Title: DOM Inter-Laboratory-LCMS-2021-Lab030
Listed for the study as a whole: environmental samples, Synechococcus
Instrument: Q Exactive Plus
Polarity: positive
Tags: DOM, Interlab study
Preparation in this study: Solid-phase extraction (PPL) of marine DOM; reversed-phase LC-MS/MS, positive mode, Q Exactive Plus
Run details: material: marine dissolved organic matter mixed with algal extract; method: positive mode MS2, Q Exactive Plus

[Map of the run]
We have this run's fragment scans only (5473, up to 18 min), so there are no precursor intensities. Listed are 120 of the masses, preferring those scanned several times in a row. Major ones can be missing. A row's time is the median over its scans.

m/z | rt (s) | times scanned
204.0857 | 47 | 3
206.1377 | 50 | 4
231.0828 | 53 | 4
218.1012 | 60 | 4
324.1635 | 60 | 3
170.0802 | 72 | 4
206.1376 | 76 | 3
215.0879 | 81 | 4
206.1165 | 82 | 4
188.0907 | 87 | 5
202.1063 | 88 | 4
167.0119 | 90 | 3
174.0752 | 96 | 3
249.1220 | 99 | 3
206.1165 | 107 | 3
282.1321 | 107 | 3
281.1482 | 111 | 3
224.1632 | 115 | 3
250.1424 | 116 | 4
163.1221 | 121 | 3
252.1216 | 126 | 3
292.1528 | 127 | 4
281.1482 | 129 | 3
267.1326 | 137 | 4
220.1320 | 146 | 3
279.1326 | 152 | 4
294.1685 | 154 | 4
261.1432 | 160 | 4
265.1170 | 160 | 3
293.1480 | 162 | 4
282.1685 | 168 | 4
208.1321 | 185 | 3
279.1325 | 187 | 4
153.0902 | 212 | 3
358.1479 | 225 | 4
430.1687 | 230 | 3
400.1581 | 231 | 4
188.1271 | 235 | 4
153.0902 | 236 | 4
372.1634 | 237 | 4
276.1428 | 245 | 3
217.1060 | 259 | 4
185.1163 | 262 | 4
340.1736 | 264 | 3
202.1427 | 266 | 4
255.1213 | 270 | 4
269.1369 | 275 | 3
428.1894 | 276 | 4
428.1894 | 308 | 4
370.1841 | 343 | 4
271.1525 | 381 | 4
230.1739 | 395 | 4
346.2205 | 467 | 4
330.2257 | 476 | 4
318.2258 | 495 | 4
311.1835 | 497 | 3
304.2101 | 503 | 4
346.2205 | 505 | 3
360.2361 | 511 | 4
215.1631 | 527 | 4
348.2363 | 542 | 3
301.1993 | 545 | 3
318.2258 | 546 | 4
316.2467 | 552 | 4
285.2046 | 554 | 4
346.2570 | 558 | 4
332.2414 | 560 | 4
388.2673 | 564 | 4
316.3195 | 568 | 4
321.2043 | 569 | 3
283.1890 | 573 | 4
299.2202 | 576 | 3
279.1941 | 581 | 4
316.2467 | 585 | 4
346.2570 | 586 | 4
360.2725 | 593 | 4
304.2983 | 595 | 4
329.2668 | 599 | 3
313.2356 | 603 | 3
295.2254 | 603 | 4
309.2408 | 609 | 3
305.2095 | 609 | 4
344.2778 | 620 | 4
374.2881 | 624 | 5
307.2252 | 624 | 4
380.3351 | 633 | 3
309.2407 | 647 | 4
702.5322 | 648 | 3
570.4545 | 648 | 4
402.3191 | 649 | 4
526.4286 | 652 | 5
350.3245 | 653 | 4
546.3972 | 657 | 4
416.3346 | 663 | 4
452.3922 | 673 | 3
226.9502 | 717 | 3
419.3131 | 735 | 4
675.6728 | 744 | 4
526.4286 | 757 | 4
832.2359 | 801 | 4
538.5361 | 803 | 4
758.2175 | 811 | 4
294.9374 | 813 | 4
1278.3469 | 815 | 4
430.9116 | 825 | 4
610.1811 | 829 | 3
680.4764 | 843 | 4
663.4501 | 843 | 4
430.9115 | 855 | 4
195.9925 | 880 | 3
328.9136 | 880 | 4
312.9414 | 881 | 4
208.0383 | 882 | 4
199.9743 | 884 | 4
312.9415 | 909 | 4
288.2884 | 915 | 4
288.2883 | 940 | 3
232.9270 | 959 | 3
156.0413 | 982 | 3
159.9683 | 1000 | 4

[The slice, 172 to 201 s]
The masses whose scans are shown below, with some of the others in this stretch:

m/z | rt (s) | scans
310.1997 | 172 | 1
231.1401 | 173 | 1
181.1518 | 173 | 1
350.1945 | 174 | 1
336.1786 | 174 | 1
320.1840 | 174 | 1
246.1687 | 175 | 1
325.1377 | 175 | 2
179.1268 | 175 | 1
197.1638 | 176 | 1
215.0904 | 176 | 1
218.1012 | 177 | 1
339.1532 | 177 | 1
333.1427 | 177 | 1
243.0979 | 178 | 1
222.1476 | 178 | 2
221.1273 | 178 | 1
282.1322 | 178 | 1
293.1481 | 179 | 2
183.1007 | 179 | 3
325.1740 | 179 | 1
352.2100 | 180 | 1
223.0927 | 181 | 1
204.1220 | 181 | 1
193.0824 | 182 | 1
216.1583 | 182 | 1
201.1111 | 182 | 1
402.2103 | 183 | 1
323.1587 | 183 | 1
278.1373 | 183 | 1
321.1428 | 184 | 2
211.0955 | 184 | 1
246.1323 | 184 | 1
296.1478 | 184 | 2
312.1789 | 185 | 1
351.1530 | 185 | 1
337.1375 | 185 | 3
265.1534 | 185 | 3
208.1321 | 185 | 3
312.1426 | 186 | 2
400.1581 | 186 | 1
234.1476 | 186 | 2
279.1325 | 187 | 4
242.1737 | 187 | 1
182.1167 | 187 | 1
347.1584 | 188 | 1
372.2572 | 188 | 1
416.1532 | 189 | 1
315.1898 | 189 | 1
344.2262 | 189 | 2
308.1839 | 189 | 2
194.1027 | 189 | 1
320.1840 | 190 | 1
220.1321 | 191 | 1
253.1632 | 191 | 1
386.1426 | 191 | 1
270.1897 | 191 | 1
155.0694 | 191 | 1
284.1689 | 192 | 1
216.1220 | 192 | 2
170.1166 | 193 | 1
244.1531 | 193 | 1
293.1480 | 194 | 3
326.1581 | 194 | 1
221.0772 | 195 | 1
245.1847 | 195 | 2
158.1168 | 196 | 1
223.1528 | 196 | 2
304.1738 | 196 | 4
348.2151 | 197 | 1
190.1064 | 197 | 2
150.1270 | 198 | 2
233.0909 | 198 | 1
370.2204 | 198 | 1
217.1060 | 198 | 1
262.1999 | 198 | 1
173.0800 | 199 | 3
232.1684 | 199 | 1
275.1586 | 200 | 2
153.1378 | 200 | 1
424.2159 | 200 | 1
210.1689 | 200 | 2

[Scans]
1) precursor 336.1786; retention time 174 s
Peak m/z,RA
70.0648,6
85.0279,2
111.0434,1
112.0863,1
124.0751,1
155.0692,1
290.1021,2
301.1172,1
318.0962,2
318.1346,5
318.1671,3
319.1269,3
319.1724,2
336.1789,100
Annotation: Tentative composition C18H26NO5+. The call may need more than this one scan.

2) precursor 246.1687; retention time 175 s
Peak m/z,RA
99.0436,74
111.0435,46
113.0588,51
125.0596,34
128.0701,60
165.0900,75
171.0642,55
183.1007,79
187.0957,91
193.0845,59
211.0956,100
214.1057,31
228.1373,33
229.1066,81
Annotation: Tentative composition C12H24NO4+. (p = 0.78).
Peak formulas, by exact mass:
- m/z 187.0957 C9H15O4+ loss of C3H9N
- m/z 183.1007 C10H15O3+
- m/z 165.0900 C10H13O2+
- m/z 128.0701 C6H10NO2+
- m/z 125.0596 C7H9O2+
- m/z 113.0588 C6H9O2+
- m/z 111.0435 C6H7O2+
- m/z 99.0436 C5H7O2+

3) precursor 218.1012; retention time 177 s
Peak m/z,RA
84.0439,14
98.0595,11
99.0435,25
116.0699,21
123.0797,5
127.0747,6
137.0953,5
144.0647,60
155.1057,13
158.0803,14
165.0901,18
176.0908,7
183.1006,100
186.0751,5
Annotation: C9H16NO5+; most likely C9H15NO5 as [M+H]+. No structure assigned. (p = 0.98). Likely class: Carboxylic acids and derivatives.
Structure candidates for C9H15NO5 [M+H]+, most likely first:
- dimethyl (2S)-2-acetamidopentanedioate, COC(=O)CCC(NC(C)=O)C(=O)OC, p=45%
- 2-(butanoylamino)pentanedioic acid, CCCC(=O)NC(CCC(=O)O)C(=O)O, p=16%
- none of these, p=39%
Peak formulas, by exact mass:
- m/z 186.0751 C8H12NO4+ loss of CH4O
- m/z 176.0908 C7H14NO4+ loss of C2H2O
- m/z 158.0803 C7H12NO3+ loss of C2H4O2
- m/z 144.0647 C6H10NO3+ loss of C3H6O2
- m/z 127.0747 C7H11O2+ loss of C2H5NO3
- m/z 123.0797 C8H11O+ loss of CH5NO4
- m/z 116.0699 C5H10NO2+
- m/z 99.0435 C5H7O2+
- m/z 98.0595 C5H8NO+
- m/z 84.0439 C4H6NO+

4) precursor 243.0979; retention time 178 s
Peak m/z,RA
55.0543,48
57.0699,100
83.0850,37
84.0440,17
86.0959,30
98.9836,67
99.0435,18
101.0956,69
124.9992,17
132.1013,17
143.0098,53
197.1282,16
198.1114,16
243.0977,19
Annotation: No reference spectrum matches. Formula: undetermined. By mass alone: 132.1013 C6H14NO2+, 101.0956 C6H13O+, 99.0435 C5H7O2+, 86.0959 C5H12N+, 84.0440 C4H6NO+, 83.0850 C6H11+, 57.0699 C4H9+, 55.0543 C4H7+.

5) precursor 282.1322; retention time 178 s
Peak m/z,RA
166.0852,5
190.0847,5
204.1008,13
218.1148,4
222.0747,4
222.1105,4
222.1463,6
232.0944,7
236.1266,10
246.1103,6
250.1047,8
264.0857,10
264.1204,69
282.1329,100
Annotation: C14H20NO5+; most likely C14H19NO5 as [M+H]+. No structure assigned.

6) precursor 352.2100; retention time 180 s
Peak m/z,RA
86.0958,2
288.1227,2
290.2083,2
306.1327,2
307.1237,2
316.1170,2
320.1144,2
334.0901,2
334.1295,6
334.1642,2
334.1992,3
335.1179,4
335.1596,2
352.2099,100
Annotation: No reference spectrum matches. Formula: undetermined. Neutral losses: H2O to 334.1992. By mass alone: 86.0958 C5H12N+.

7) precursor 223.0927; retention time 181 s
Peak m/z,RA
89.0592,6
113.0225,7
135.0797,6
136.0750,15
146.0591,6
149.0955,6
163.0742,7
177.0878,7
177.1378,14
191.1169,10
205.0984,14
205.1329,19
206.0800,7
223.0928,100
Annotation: Ion formula C10H16NaO4+; adduct and structure open. This ion alone may not settle the call.

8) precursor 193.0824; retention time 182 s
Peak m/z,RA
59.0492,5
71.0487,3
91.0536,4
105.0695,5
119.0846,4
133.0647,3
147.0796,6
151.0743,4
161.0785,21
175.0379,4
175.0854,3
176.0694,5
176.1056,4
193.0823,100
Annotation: C9H14NaO3+; most likely C9H14O3 as [M+Na]+. No structure assigned.

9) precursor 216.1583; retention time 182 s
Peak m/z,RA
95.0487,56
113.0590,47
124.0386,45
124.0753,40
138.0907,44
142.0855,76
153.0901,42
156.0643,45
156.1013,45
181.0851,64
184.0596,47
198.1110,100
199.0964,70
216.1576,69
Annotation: Tentative composition C11H22NO3+. (p = 0.64).
Peak formulas, by exact mass:
- m/z 216.1576 C11H22NO3+ (precursor)
- m/z 156.1013 C8H14NO2+ loss of C3H8O
- m/z 153.0901 C9H13O2+
- m/z 142.0855 C7H12NO2+ loss of C4H10O
- m/z 138.0907 C8H12NO+
- m/z 113.0590 C6H9O2+
- m/z 95.0487 C6H7O+

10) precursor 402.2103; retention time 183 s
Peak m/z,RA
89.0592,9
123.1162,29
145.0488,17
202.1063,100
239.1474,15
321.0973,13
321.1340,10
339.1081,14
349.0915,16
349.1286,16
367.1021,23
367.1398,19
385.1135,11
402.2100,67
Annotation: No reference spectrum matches. Formula: undetermined. By mass alone: 145.0488 C6H9O4+, 123.1162 C9H15+, 89.0592 C4H9O2+.

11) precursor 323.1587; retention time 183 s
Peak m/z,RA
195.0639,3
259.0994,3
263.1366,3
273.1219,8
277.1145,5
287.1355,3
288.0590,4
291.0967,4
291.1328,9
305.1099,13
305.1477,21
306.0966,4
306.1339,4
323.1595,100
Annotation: Tentative composition C16H23N2O5+. (p = 0.64).
Peak formulas, by exact mass:
- m/z 323.1595 C16H23N2O5+ (precursor)
- m/z 305.1477 C16H21N2O4+ loss of H2O
- m/z 291.1328 C15H19N2O4+ loss of CH4O
- m/z 273.1219 C15H17N2O3+
- m/z 195.0639 C10H11O4+

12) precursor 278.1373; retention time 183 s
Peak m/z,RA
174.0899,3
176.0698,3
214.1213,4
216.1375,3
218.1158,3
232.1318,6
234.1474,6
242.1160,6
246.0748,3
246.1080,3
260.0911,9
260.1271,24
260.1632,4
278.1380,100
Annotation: C15H20NO4+; most likely C15H19NO4 as [M+H]+. No structure assigned. (p = 0.82).
Peak formulas, by exact mass:
- m/z 278.1380 C15H20NO4+ (precursor)
- m/z 260.1271 C15H18NO3+ loss of H2O
- m/z 242.1160 C15H16NO2+ loss of 2 H2O
- m/z 234.1474 C14H20NO2+ loss of CO2
- m/z 232.1318 C14H18NO2+ loss of CH2O2
- m/z 218.1158 C13H16NO2+ loss of C2H4O2
- m/z 216.1375 C14H18NO+ loss of CH2O3
- m/z 214.1213 C14H16NO+ loss of CH2O2 + H2O
- m/z 176.0698 C10H10NO2+
- m/z 174.0899 C11H12NO+

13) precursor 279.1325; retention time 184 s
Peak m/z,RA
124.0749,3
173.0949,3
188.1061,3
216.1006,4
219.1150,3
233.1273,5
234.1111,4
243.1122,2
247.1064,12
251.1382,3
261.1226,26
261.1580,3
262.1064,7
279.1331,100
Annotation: Ion formula C14H19N2O4+; adduct and structure open. (p = 0.95).
Peak formulas, by exact mass:
- m/z 279.1331 C14H19N2O4+ (precursor)
- m/z 262.1064 C14H16NO4+ loss of NH3
- m/z 261.1226 C14H17N2O3+ loss of H2O
- m/z 251.1382 C13H19N2O3+ loss of CO
- m/z 247.1064 C13H15N2O3+ loss of CH4O
- m/z 243.1122 C14H15N2O2+ loss of 2 H2O
- m/z 234.1111 C13H16NO3+ loss of CH3NO
- m/z 233.1273 C13H17N2O2+ loss of CH2O2
- m/z 216.1006 C13H14NO2+ loss of CH5NO2
- m/z 188.1061 C12H14NO+ loss of C2H5NO3
- m/z 173.0949 C12H13O+
- m/z 124.0749 C7H10NO+

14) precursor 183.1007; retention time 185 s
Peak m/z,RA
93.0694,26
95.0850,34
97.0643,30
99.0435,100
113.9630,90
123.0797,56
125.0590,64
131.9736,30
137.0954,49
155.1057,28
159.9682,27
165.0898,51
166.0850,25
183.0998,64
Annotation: C10H15O3+; most likely C10H14O3 as [M+H]+. No structure assigned. (p = 0.83).
Peak formulas, by exact mass:
- m/z 183.0998 C10H15O3+ (precursor)
- m/z 165.0898 C10H13O2+ loss of H2O
- m/z 155.1057 C9H15O2+ loss of CO
- m/z 137.0954 C9H13O+ loss of CH2O2
- m/z 125.0590 C7H9O2+ loss of C3H6O
- m/z 123.0797 C8H11O+ loss of C2H4O2
- m/z 99.0435 C5H7O2+ loss of C5H8O
- m/z 97.0643 C6H9O+ loss of C4H6O2
- m/z 95.0850 C7H11+ loss of C3H4O3
- m/z 93.0694 C7H9+ loss of C3H6O3

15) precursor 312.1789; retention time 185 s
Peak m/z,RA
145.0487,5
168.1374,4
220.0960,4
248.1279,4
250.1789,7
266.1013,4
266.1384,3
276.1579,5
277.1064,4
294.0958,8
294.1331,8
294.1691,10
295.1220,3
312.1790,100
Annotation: Tentative composition C16H26NO5+.

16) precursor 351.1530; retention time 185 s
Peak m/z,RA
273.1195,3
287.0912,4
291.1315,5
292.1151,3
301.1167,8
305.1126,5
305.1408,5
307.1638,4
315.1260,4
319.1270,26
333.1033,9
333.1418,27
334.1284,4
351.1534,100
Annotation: Tentative composition C17H23N2O6+. (p = 0.75).
Peak formulas, by exact mass:
- m/z 351.1534 C17H23N2O6+ (precursor)
- m/z 333.1418 C17H21N2O5+ loss of H2O
- m/z 319.1270 C16H19N2O5+ loss of CH4O
- m/z 307.1638 C16H23N2O4+ loss of CO2
- m/z 301.1167 C16H17N2O4+
- m/z 291.1315 C15H19N2O4+ loss of C2H4O2
- m/z 273.1195 C12H19NO6+•

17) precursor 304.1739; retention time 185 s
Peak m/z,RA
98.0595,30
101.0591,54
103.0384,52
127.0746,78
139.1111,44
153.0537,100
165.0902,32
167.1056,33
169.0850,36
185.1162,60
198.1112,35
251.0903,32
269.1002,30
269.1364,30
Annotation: Ion formula C14H26NO6+; adduct and structure open. (p = 1.00).
Peak formulas, by exact mass:
- m/z 269.1364 C14H21O5+ loss of H2O + NH3
- m/z 198.1112 C10H16NO3+
- m/z 185.1162 C10H17O3+
- m/z 169.0850 C9H13O3+
- m/z 167.1056 C10H15O2+
- m/z 165.0902 C10H13O2+
- m/z 153.0537 C8H9O3+
- m/z 139.1111 C9H15O+
- m/z 127.0746 C7H11O2+
- m/z 103.0384 C4H7O3+
- m/z 101.0591 C5H9O2+

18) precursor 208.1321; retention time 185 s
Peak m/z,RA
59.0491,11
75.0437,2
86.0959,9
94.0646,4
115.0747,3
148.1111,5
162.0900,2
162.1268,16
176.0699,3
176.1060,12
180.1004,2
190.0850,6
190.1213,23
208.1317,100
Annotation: Ion formula C12H18NO2+; adduct and structure open. (p = 1.00).
Peak formulas, by exact mass:
- m/z 208.1317 C12H18NO2+ (precursor)
- m/z 190.1213 C12H16NO+ loss of H2O
- m/z 180.1004 C10H14NO2+ loss of C2H4
- m/z 176.1060 C11H14NO+ loss of CH4O
- m/z 162.1268 C11H16N+ loss of CH2O2
- m/z 162.0900 C10H12NO+ loss of C2H6O
- m/z 148.1111 C10H14N+ loss of C2H4O2
- m/z 115.0747 C6H11O2+ loss of C6H7N
- m/z 94.0646 C6H8N+
- m/z 86.0959 C5H12N+
- m/z 75.0437 C3H7O2+
- m/z 59.0491 C3H7O+

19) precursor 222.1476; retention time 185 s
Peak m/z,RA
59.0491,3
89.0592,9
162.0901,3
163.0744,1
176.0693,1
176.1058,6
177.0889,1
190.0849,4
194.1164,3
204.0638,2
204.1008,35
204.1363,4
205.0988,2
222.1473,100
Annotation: Tentative composition C13H20NO2+.

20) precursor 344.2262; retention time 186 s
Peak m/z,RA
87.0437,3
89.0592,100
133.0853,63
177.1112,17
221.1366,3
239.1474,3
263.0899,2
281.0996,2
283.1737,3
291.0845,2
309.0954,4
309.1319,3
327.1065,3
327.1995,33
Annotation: [M+NH4]+ of C14H30O8: heptaethylene glycol, OCCOCCOCCOCCOCCOCCOCCO. (p = 0.95). Likely class: Organooxygen compounds.
Structure candidates for C14H30O8 [M+NH4]+, most likely first:
- heptaethylene glycol, OCCOCCOCCOCCOCCOCCOCCO, p=95%
- none of these, p=5%
Peak formulas, by exact mass:
- m/z 327.1995 C14H31O8+ loss of NH3
- m/z 177.1112 C8H17O4+ (piece *CCOCCOCCOCCO)
- m/z 133.0853 C6H13O3+ (piece *CCOCCOCCO)
- m/z 89.0592 C4H9O2+ (piece *CCOCCO)

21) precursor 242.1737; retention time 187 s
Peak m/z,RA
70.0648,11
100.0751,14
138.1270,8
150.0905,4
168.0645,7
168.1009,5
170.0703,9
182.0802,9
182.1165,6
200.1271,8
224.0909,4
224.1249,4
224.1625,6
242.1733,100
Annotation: Tentative composition C13H24NO3+. (p = 0.80).
Peak formulas, by exact mass:
- m/z 242.1733 C13H24NO3+ (precursor)
- m/z 224.1625 C13H22NO2+ loss of H2O
- m/z 200.1271 C10H18NO3+ loss of C3H6
- m/z 182.1165 C10H16NO2+ loss of C3H8O
- m/z 168.1009 C9H14NO2+ loss of C4H10O
- m/z 138.1270 C9H16N+
- m/z 100.0751 C5H10NO+
- m/z 70.0648 C4H8N+

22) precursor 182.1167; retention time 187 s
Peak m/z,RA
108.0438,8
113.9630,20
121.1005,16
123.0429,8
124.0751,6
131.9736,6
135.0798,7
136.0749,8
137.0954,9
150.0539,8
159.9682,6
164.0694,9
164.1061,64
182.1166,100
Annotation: C10H16NO2+; most likely C10H15NO2 as [M+H]+. No structure assigned. (p = 0.86).
Peak formulas, by exact mass:
- m/z 182.1166 C10H16NO2+ (precursor)
- m/z 164.1061 C10H14NO+ loss of H2O
- m/z 137.0954 C9H13O+ loss of CH3NO
- m/z 136.0749 C8H10NO+ loss of C2H6O
- m/z 135.0798 C9H11O+ loss of CH5NO
- m/z 124.0751 C7H10NO+ loss of C3H6O
- m/z 123.0429 C7H7O2+ loss of C3H9N
- m/z 121.1005 C9H13+ loss of CH3NO2
- m/z 108.0438 C6H6NO+ loss of C4H10O

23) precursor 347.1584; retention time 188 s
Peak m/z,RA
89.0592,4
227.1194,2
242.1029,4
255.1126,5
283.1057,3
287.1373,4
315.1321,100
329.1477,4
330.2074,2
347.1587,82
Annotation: Tentatively COc1cc(-c2nc3c(n2O)C(=O)CC(C)(C)C3)cc(OC)c1OC or a related isomer (C18H22N2O5, [M+H]+). (p = 0.51).
Peak formulas, by exact mass:
- m/z 347.1587 C18H23N2O5+ (precursor)
- m/z 315.1321 C17H19N2O4+ loss of CH4O

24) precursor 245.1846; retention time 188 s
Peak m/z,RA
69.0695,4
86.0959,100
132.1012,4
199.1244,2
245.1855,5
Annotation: C12H25N2O3+; most likely C12H24N2O3 as [M+H]+. No structure assigned. (p = 0.99). Likely class: Carboxylic acids and derivatives.
Structure candidates for C12H24N2O3 [M+H]+, most likely first:
- Isoleucylisoleucine, CCC(C)C(N)C(=O)NC(C(=O)O)C(C)CC, p=6%
- Leucylleucine, CC(C)CC(N)C(=O)NC(CC(C)C)C(=O)O, p=5%
- H-Leu-Ile-OH, CCC(C)C(NC(=O)C(N)CC(C)C)C(=O)O, p=5%
- H-Ile-Leu-OH, CCC(C)C(N)C(=O)NC(CC(C)C)C(=O)O, p=4%
- none of these, p=80%
Peak formulas, by exact mass:
- m/z 245.1855 C12H25N2O3+ (precursor)
- m/z 86.0959 C5H12N+
- m/z 69.0695 C5H9+

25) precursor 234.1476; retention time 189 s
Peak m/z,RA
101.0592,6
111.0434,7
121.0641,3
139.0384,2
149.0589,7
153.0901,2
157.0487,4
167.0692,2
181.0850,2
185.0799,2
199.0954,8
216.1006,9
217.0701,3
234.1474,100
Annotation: Tentative composition C14H20NO2+.

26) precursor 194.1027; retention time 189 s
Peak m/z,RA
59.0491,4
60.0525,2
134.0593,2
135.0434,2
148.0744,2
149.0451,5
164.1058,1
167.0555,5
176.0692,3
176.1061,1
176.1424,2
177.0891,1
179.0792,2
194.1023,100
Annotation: Tentative composition C8H12N5O+.

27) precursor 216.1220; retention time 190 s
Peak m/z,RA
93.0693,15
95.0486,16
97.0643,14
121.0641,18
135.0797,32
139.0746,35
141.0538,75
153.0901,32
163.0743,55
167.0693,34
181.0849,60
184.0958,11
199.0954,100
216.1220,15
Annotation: Ion formula C10H18NO4+; adduct and structure open. (p = 1.00).
Peak formulas, by exact mass:
- m/z 216.1220 C10H18NO4+ (precursor)
- m/z 199.0954 C10H15O4+ loss of NH3
- m/z 184.0958 C9H14NO3+ loss of CH4O
- m/z 181.0849 C10H13O3+ loss of H2O + NH3
- m/z 167.0693 C9H11O3+
- m/z 163.0743 C10H11O2+ loss of 2 H2O + NH3
- m/z 153.0901 C9H13O2+ loss of CH5NO2
- m/z 141.0538 C7H9O3+ loss of C3H9NO
- m/z 139.0746 C8H11O2+ loss of C2H7NO2
- m/z 135.0797 C9H11O+
- m/z 121.0641 C8H9O+
- m/z 97.0643 C6H9O+
- m/z 95.0486 C6H7O+
- m/z 93.0693 C7H9+

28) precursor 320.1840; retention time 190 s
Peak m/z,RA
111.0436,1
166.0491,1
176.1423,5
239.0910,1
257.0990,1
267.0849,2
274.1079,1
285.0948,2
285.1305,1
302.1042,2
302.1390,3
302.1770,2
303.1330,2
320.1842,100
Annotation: Tentative composition C18H26NO4+. This scan alone may not settle the call. (p = 0.86).
Peak formulas, by exact mass:
- m/z 320.1842 C18H26NO4+ (precursor)
- m/z 176.1423 C12H18N+
- m/z 166.0491 C8H8NO3+
- m/z 111.0436 C6H7O2+

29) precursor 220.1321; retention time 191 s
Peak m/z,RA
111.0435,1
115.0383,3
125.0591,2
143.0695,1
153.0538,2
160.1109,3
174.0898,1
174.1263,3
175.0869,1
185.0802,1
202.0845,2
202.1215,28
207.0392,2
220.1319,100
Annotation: C13H18NO2+; most likely C13H17NO2 as [M+H]+. No structure assigned. (p = 0.73).
Peak formulas, by exact mass:
- m/z 220.1319 C13H18NO2+ (precursor)
- m/z 202.1215 C13H16NO+ loss of H2O
- m/z 174.1263 C12H16N+ loss of CH2O2
- m/z 174.0898 C11H12NO+ loss of C2H6O
- m/z 160.1109 C11H14N+ loss of C2H4O2
- m/z 125.0591 C7H9O2+ loss of C6H9N
- m/z 111.0435 C6H7O2+

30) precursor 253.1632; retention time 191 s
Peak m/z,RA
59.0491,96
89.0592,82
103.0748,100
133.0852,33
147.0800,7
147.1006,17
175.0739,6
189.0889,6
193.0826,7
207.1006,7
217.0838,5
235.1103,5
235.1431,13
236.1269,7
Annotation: Tentative: 2,5,8,11,14-Pentaoxahexadecan-16-ol (C11H24O6, [M+H]+), COCCOCCOCCOCCOCCO, or a close isomer. (Organooxygen compounds).
Peak formulas, by exact mass:
- m/z 147.1006 C7H15O3+
- m/z 133.0852 C6H13O3+
- m/z 103.0748 C5H11O2+
- m/z 89.0592 C4H9O2+
- m/z 59.0491 C3H7O+

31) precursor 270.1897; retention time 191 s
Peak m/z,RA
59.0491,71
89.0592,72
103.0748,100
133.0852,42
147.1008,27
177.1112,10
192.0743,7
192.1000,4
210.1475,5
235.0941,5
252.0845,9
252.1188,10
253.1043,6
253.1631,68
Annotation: Appears at about the same time as scan 30, and together they fit one molecule, C11H24O6, as [M+H]+ there and [M+NH4]+ here. [M+NH4]+ of C11H24O6; best candidate, uncertain: 2,5,8,11,14-Pentaoxahexadecan-16-ol, COCCOCCOCCOCCOCCO. (p = 0.64).
Structure candidates for C11H24O6 [M+NH4]+, most likely first:
- 2,5,8,11,14-Pentaoxahexadecan-16-ol, COCCOCCOCCOCCOCCO, p=64%
- none of these, p=36%
Peak formulas, by exact mass:
- m/z 253.1631 C11H25O6+ loss of NH3
- m/z 177.1112 C8H17O4+
- m/z 147.1008 C7H15O3+
- m/z 133.0852 C6H13O3+
- m/z 103.0748 C5H11O2+
- m/z 89.0592 C4H9O2+
- m/z 59.0491 C3H7O+

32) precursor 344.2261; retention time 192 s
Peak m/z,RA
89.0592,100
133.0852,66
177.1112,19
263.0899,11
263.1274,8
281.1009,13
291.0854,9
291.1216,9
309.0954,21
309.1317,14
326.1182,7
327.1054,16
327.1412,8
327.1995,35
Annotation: [M+NH4]+ of C14H30O8; probably heptaethylene glycol, OCCOCCOCCOCCOCCOCCOCCO or a near isomer. (p = 0.89).
Structure candidates for C14H30O8 [M+NH4]+, most likely first:
- heptaethylene glycol, OCCOCCOCCOCCOCCOCCOCCO, p=14%
- none of these, p=86%
Peak formulas, by exact mass:
- m/z 327.1995 C14H31O8+ loss of NH3
- m/z 177.1112 C8H17O4+
- m/z 133.0852 C6H13O3+
- m/z 89.0592 C4H9O2+

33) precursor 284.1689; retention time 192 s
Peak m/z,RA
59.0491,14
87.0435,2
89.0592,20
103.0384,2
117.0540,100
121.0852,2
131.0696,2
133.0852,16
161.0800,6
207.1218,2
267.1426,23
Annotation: [M+NH4]+ of C11H22O7; best candidate, uncertain: COC(=O)COCCOCCOCCOCCO. (p = 0.69). Likely class: Carboxylic acids and derivatives.
Structure candidates for C11H22O7 [M+NH4]+, most likely first:
- COC(=O)COCCOCCOCCOCCO, p=69%
- none of these, p=31%
Peak formulas, by exact mass:
- m/z 267.1426 C11H23O7+ loss of NH3
- m/z 133.0852 C6H13O3+
- m/z 117.0540 C5H9O3+
- m/z 89.0592 C4H9O2+
- m/z 59.0491 C3H7O+

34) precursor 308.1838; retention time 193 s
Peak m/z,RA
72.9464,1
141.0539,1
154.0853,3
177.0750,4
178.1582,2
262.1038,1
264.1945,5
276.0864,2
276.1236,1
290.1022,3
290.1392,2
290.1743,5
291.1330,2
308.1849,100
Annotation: C17H26NO4+; most likely C17H25NO4 as [M+H]+. No structure assigned. (p = 0.75).
Peak formulas, by exact mass:
- m/z 308.1849 C17H26NO4+ (precursor)
- m/z 290.1743 C17H24NO3+ loss of H2O
- m/z 264.1945 C16H26NO2+ loss of CO2
- m/z 178.1582 C12H20N+
- m/z 154.0853 C8H12NO2+
- m/z 141.0539 C7H9O3+

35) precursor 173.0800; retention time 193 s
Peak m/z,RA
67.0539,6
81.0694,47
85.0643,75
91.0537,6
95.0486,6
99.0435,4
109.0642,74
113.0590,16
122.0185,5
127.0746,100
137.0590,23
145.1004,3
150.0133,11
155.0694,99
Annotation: Ion formula C8H13O4+; adduct and structure open. May be an in-source fragment. (p = 1.00).
Peak formulas, by exact mass:
- m/z 155.0694 C8H11O3+ loss of H2O
- m/z 137.0590 C8H9O2+ loss of 2 H2O
- m/z 127.0746 C7H11O2+ loss of CH2O2
- m/z 113.0590 C6H9O2+ loss of C2H4O2
- m/z 109.0642 C7H9O+ loss of CH2O2 + H2O
- m/z 95.0486 C6H7O+ loss of C2H6O3
- m/z 91.0537 C7H7+
- m/z 85.0643 C5H9O+ loss of C3H4O3
- m/z 81.0694 C6H9+ loss of C2H4O4
- m/z 67.0539 C5H7+

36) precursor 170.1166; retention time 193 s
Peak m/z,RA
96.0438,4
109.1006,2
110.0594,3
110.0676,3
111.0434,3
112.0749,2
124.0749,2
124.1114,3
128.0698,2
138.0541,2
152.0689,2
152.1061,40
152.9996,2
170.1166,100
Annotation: C9H16NO2+; most likely C9H15NO2 as [M+H]+. No structure assigned. (p = 0.87).
Peak formulas, by exact mass:
- m/z 170.1166 C9H16NO2+ (precursor)
- m/z 152.1061 C9H14NO+ loss of H2O
- m/z 128.0698 C6H10NO2+ loss of C3H6
- m/z 124.1114 C8H14N+ loss of CH2O2
- m/z 124.0749 C7H10NO+ loss of C2H6O
- m/z 112.0749 C6H10NO+ loss of C3H6O
- m/z 111.0434 C6H7O2+ loss of C3H9N
- m/z 110.0594 C6H8NO+ loss of C3H8O
- m/z 109.1006 C8H13+ loss of CH3NO2
- m/z 96.0438 C5H6NO+ loss of C4H10O

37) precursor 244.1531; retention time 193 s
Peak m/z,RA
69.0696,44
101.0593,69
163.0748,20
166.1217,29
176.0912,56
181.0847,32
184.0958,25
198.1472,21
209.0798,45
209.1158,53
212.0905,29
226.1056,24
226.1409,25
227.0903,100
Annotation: Ion formula C12H22NO4+; adduct and structure open. (p = 1.00).
Peak formulas, by exact mass:
- m/z 209.1158 C12H17O3+ loss of H2O + NH3
- m/z 198.1472 C11H20NO2+ loss of CH2O2
- m/z 184.0958 C9H14NO3+ loss of C3H8O
- m/z 181.0847 C10H13O3+
- m/z 176.0912 C7H14NO4+ loss of C5H8
- m/z 166.1217 C10H16NO+ loss of C2H6O3
- m/z 163.0748 C10H11O2+
- m/z 101.0593 C5H9O2+
- m/z 69.0696 C5H9+

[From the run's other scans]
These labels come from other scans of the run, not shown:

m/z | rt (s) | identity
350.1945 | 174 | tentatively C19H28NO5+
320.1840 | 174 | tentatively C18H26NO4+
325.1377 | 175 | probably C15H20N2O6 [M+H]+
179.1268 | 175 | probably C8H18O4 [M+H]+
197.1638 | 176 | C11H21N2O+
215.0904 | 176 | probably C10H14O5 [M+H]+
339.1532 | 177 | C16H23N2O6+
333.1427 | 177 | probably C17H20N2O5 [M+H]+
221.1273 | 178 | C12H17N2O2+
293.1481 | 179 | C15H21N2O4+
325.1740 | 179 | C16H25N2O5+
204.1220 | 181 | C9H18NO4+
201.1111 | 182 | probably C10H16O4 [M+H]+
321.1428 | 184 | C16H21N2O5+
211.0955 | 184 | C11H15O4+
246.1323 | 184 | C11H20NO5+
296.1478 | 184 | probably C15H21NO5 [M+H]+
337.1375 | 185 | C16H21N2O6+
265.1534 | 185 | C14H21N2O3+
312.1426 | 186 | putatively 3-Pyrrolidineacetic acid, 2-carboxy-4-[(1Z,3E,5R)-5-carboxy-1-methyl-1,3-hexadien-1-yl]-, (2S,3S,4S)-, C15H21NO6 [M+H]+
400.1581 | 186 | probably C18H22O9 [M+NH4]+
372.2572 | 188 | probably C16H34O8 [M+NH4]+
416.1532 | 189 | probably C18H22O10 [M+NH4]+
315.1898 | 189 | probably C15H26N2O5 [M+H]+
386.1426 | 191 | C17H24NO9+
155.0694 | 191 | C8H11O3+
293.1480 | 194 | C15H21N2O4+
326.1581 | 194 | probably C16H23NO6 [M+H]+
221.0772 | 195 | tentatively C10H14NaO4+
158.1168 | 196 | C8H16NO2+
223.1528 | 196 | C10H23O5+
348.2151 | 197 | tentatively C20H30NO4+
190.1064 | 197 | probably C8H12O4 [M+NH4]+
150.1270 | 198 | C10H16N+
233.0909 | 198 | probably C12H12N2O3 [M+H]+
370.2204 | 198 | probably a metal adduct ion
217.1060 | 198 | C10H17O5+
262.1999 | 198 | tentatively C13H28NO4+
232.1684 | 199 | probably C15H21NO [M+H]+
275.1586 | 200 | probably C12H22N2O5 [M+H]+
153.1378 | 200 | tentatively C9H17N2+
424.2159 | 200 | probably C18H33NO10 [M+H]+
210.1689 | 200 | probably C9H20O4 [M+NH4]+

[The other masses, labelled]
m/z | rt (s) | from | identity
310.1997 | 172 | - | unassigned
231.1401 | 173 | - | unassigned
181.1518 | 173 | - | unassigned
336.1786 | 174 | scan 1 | tentatively C18H26NO5+
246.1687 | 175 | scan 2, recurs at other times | tentatively C12H24NO4+ (perhaps background, or a peak's tail)
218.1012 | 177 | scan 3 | probably C9H15NO5 [M+H]+
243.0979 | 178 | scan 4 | unassigned
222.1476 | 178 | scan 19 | tentatively C13H20NO2+
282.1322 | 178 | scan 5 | probably C14H19NO5 [M+H]+
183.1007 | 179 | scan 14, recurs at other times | probably C10H14O3 [M+H]+ (perhaps background, or a peak's tail)
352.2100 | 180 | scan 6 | unassigned
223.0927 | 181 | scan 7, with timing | probably [M+Na]+ of the molecule that gives 201.1111 (C10H16O4)
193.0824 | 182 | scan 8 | probably C9H14O3 [M+Na]+
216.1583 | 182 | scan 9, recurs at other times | tentatively C11H22NO3+ (perhaps background, or a peak's tail)
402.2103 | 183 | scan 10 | unassigned
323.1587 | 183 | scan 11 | tentatively C16H23N2O5+
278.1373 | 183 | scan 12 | probably C15H19NO4 [M+H]+
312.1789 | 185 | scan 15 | tentatively C16H26NO5+
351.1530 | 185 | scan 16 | tentatively C17H23N2O6+
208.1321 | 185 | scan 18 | C12H18NO2+
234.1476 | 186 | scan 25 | tentatively C14H20NO2+
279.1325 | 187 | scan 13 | C14H19N2O4+
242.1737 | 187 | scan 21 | tentatively C13H24NO3+
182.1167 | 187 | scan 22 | probably C10H15NO2 [M+H]+
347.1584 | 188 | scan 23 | tentatively COc1cc(-c2nc3c(n2O)C(=O)CC(C)(C)C3)cc(OC)c1OC or an isomer, C18H22N2O5 [M+H]+
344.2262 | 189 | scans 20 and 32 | heptaethylene glycol, C14H30O8 [M+NH4]+, usually a lab contaminant
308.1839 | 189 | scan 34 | probably C17H25NO4 [M+H]+
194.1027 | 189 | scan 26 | tentatively C8H12N5O+
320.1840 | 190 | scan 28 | tentatively C18H26NO4+
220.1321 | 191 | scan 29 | probably C13H17NO2 [M+H]+
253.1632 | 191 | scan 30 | tentatively 2,5,8,11,14-Pentaoxahexadecan-16-ol or an isomer, C11H24O6 [M+H]+, usually a lab contaminant
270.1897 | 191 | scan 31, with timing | probably [M+NH4]+ of the molecule that gives 253.1632 (tentatively 2,5,8,11,14-Pentaoxahexadecan-16-ol or an isomer), usually a lab contaminant
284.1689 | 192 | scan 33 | tentatively COC(=O)COCCOCCOCCOCCO, C11H22O7 [M+NH4]+, usually a lab contaminant
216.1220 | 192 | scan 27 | C10H18NO4+
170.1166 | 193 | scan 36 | probably C9H15NO2 [M+H]+
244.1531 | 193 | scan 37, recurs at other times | C12H22NO4+ (perhaps background, or a peak's tail)
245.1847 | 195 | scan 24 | probably C12H24N2O3 [M+H]+
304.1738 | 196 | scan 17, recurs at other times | C14H26NO6+ (perhaps background, or a peak's tail)
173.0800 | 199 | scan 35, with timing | probably [M+H]+ of the molecule that gives 190.1064 (C8H12O4)

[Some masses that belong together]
- At 182 s, 2 masses probably come from one molecule, C10H16O4: 201.1111 [M+H]+ and 223.0927 [M+Na]+.
- At 191 s, 2 masses probably come from one molecule, tentatively 2,5,8,11,14-Pentaoxahexadecan-16-ol or an isomer (C11H24O6), usually a lab contaminant: 253.1632 [M+H]+ and 270.1897 [M+NH4]+.
- At 197 s, 2 masses probably come from one molecule, C8H12O4: 190.1064 [M+NH4]+ and 173.0800 [M+H]+.